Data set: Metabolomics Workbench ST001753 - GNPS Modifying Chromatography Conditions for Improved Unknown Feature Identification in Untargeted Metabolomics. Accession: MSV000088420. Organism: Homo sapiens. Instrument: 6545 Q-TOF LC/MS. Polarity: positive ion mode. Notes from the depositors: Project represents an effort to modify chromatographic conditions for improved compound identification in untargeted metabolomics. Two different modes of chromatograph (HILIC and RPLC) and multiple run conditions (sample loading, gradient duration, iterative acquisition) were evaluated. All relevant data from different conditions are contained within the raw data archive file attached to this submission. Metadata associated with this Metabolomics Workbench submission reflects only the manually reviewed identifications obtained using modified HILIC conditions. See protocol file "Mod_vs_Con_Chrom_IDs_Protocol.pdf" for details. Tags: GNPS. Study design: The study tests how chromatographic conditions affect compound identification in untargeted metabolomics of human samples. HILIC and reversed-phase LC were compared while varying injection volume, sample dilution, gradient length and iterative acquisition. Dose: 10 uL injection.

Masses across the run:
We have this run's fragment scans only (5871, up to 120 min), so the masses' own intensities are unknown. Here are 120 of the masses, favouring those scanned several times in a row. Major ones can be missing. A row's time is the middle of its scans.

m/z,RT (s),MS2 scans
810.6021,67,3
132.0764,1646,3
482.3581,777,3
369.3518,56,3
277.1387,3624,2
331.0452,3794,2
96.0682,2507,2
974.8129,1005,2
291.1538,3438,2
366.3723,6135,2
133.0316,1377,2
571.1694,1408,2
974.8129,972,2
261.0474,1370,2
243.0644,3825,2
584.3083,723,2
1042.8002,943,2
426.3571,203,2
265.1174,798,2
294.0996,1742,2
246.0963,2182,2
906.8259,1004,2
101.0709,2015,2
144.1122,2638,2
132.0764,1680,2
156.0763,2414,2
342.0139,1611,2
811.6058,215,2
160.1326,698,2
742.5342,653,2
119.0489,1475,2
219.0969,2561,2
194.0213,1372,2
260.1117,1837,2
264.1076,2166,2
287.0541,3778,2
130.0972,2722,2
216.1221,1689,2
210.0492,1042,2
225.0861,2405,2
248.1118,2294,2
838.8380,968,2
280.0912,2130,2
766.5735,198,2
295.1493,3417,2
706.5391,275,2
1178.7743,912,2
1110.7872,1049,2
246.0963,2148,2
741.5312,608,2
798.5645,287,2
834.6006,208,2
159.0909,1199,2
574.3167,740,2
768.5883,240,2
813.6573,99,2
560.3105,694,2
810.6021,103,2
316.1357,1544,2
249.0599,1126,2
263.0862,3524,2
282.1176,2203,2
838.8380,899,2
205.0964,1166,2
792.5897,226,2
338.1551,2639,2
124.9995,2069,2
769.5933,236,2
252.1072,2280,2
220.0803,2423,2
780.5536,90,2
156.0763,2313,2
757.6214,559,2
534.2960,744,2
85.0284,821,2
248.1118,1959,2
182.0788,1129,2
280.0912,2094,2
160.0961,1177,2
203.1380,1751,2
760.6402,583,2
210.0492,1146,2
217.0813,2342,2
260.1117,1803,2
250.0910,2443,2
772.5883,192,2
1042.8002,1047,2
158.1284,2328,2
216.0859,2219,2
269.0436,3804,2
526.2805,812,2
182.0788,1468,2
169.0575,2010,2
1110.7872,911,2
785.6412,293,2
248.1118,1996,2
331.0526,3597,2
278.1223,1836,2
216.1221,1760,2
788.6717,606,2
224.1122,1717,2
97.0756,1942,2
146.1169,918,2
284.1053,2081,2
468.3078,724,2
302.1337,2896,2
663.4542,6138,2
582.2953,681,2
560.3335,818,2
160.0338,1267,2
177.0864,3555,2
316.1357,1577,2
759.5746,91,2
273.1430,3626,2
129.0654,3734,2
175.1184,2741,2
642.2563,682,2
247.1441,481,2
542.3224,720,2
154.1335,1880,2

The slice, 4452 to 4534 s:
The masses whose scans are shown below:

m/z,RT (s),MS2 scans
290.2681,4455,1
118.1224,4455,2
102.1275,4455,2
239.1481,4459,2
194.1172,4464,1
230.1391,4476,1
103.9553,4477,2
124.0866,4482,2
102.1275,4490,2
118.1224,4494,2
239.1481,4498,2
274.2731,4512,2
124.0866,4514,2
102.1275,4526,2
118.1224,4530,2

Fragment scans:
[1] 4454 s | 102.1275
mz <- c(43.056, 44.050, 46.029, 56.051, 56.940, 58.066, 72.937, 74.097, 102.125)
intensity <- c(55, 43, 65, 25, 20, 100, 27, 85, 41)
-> Ion formula C6H16N+; adduct and structure open. This scan alone may not settle the call. Estimated probability 0.98.
Peaks: 44.050: C2H6N+; 58.066: C3H8N+; 74.097: C4H12N+

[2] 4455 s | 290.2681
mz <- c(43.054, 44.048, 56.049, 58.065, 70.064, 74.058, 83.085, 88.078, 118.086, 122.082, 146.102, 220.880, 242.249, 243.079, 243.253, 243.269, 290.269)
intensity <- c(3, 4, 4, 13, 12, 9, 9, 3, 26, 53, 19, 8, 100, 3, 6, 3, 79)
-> Best ion formula, uncertain: C16H36NO3+. Estimated probability 0.83.
Peaks: 56.049: C3H6N+; 58.065: C3H8N+; 83.085: C6H11+; 118.086: C5H12NO2+; 122.082: C4H12NO3+; 242.249: C15H32NO+; 290.269: precursor

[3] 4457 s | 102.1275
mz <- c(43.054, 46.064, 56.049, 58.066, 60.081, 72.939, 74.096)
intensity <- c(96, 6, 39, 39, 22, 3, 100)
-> Ion formula C6H16N+; adduct and structure open. Estimated probability 0.99.
Peaks: 43.054: C3H7+; 46.064: C2H8N+; 60.081: C3H10N+; 74.096: C4H12N+

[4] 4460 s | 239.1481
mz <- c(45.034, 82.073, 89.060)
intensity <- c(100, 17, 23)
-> Tentatively pentaethylene glycol, OCCOCCOCCOCCOCCO (C10H22O6, [M+H]+). This scan alone may not settle the call. Estimated probability 0.61.
Peaks: 45.034: C2H5O+; 89.060: C4H9O2+
Structure candidates for C10H22O6 [M+H]+, most likely first: pentaethylene glycol, OCCOCCOCCOCCOCCO 61%; none of these 39%

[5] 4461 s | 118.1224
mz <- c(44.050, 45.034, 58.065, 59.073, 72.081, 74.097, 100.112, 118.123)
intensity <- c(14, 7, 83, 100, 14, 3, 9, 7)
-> [M+H]+ of C6H15NO, probably N,N-Diethylethanolamine, CCN(CC)CCO. Estimated probability 0.85.
Peaks: 44.050: C2H6N+; 45.034: C2H5O+; 58.065: C3H8N+; 72.081: C4H10N+; 100.112: C6H14N+; 118.123: precursor
Structure candidates for C6H15NO [M+H]+, most likely first: N,N-Diethylethanolamine, CCN(CC)CCO 85%; none of these 15%

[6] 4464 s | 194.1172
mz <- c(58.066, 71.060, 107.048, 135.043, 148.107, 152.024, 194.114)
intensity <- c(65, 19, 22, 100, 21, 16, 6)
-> Best ion formula, uncertain: C11H16NO2+. This spectrum alone may not be enough to confirm it. Estimated probability 0.61.
Peaks: 107.048: C7H7O+; 135.043: C8H7O2+

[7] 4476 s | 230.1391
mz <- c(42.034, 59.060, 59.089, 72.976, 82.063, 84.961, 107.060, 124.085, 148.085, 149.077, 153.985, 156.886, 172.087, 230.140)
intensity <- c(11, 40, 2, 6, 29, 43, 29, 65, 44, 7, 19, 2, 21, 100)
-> Ion formula C12H16N5+; adduct and structure open. This scan alone may not settle the call.

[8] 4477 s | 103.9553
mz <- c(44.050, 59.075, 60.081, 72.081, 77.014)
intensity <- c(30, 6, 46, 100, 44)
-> Unknown.

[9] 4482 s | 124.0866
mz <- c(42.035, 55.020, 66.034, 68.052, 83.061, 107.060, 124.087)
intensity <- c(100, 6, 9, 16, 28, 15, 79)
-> Ion formula C6H10N3+; adduct and structure open. Estimated probability 1.00.
Peaks: 42.035: C2H4N+; 66.034: C4H4N+; 83.061: C4H7N2+; 107.060: C6H7N2+; 124.087: precursor

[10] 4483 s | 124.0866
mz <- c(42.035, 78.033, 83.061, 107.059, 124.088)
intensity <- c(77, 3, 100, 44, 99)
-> Ion formula C6H10N3+; adduct and structure open. Estimated probability 1.00.
Peaks: 42.035: C2H4N+; 83.061: C4H7N2+; 107.059: C6H7N2+; 124.088: precursor

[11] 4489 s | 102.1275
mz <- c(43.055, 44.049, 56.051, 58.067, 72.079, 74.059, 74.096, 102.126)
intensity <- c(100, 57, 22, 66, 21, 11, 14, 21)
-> Ion formula C6H16N+; adduct and structure open. Estimated probability 0.99. Likely class: Organonitrogen compounds.
Peaks: 43.055: C3H7+; 44.049: C2H6N+; 74.096: C4H12N+

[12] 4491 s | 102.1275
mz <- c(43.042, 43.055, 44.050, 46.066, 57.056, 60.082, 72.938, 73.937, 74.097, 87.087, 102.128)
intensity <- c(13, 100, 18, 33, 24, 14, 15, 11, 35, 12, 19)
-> Ion formula C6H16N+; adduct and structure open. Estimated probability 1.00.
Peaks: 43.055: C3H7+; 44.050: C2H6N+; 46.066: C2H8N+; 74.097: C4H12N+; 102.128: precursor

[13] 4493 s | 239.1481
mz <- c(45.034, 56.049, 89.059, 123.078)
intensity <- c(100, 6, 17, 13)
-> Tentatively pentaethylene glycol, OCCOCCOCCOCCOCCO (C10H22O6, [M+H]+). Estimated probability 0.51.
Peaks: 45.034: C2H5O+; 89.059: C4H9O2+
Structure candidates for C10H22O6 [M+H]+, most likely first: pentaethylene glycol, OCCOCCOCCOCCOCCO 51%; none of these 49%

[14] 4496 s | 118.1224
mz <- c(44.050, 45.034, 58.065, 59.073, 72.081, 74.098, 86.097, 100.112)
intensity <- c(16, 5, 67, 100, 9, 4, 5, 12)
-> [M+H]+ of C6H15NO, probably N,N-Diethylethanolamine, CCN(CC)CCO. Estimated probability 0.80. Likely class: Organonitrogen compounds.
Peaks: 44.050: C2H6N+; 45.034: C2H5O+; 58.065: C3H8N+; 72.081: C4H10N+; 86.097: C5H12N+; 100.112: C6H14N+
Structure candidates for C6H15NO [M+H]+, most likely first: N,N-Diethylethanolamine, CCN(CC)CCO 80%; none of these 20%

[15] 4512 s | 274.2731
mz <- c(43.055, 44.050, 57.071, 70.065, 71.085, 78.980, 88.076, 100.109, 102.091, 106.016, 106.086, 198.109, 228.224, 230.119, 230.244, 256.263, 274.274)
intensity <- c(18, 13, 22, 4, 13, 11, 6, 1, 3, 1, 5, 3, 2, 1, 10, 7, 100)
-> Ion formula C16H36NO2+; adduct and structure open. Estimated probability 1.00.
Peaks: 43.055: C3H7+; 71.085: C5H11+; 256.263: C16H34NO+; 274.274: precursor

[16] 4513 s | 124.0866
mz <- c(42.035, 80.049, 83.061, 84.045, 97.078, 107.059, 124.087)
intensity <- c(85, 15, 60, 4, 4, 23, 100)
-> Ion formula C6H10N3+; adduct and structure open. Estimated probability 1.00.
Peaks: 42.035: C2H4N+; 80.049: C5H6N+; 83.061: C4H7N2+; 107.059: C6H7N2+; 124.087: precursor

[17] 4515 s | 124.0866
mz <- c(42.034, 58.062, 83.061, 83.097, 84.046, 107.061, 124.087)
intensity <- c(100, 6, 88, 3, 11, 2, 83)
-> Ion formula C6H10N3+; adduct and structure open. Estimated probability 0.98.
Peaks: 42.034: C2H4N+; 83.061: C4H7N2+; 124.087: precursor

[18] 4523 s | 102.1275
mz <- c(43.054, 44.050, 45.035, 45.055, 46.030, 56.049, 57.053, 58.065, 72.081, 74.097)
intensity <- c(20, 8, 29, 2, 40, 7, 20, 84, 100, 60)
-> Likely formula C6H15N ([M+H]+, ion C6H16N+). Estimated probability 0.86. Likely class: Organonitrogen compounds.
Peaks: 43.054: C3H7+; 44.050: C2H6N+; 58.065: C3H8N+; 72.081: C4H10N+; 74.097: C4H12N+
Structure candidates for C6H15N [M+H]+, most likely first: Triethylamine, CCN(CC)CC 42%; none of these 58%

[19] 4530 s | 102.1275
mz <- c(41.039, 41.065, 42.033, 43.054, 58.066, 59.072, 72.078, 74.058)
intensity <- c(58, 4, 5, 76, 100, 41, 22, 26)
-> Ion formula C6H16N+; adduct and structure open. Estimated probability 1.00.
Peaks: 41.039: C3H5+; 43.054: C3H7+; 58.066: C3H8N+

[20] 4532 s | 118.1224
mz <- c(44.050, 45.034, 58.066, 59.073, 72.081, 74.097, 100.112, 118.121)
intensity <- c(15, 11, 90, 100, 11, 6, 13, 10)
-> [M+H]+ of C6H15NO, probably N,N-Diethylethanolamine, CCN(CC)CCO. Estimated probability 0.80. Likely class: Organonitrogen compounds.
Peaks: 44.050: C2H6N+; 45.034: C2H5O+; 58.066: C3H8N+; 72.081: C4H10N+; 74.097: C4H12N+; 100.112: C6H14N+; 118.121: precursor
Structure candidates for C6H15NO [M+H]+, most likely first: N,N-Diethylethanolamine, CCN(CC)CCO 80%; none of these 20%

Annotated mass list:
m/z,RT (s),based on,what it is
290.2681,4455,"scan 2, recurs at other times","tentatively C16H36NO3+ (perhaps background, or a peak's tail)"
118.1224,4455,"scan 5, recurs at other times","likely N,N-Diethylethanolamine, C6H15NO [M+H]+, usually a lab contaminant (perhaps background, or a peak's tail)"
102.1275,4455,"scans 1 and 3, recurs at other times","probably C6H16N+ (perhaps background, or a peak's tail)"
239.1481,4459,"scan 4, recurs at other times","tentatively pentaethylene glycol, C10H22O6 [M+H]+, usually a lab contaminant (perhaps background, or a peak's tail)"
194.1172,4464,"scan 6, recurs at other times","tentatively C11H16NO2+ (perhaps background, or a peak's tail)"
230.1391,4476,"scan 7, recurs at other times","probably C12H16N5+ (perhaps background, or a peak's tail)"
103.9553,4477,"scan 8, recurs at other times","unknown (perhaps background, or a peak's tail)"
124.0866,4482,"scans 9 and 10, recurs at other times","C6H10N3+ (perhaps background, or a peak's tail)"
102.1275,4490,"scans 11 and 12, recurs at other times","C6H16N+ (perhaps background, or a peak's tail)"
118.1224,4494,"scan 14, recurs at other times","likely N,N-Diethylethanolamine, C6H15NO [M+H]+, usually a lab contaminant (perhaps background, or a peak's tail)"
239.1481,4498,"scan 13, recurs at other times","tentatively pentaethylene glycol, C10H22O6 [M+H]+, usually a lab contaminant (perhaps background, or a peak's tail)"
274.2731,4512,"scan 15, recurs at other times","C16H36NO2+ (perhaps background, or a peak's tail)"
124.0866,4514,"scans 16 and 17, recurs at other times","C6H10N3+ (perhaps background, or a peak's tail)"
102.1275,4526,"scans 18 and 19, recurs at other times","probably C6H15N [M+H]+ (perhaps background, or a peak's tail)"
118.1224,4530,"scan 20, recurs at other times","likely N,N-Diethylethanolamine, C6H15NO [M+H]+, usually a lab contaminant (perhaps background, or a peak's tail)"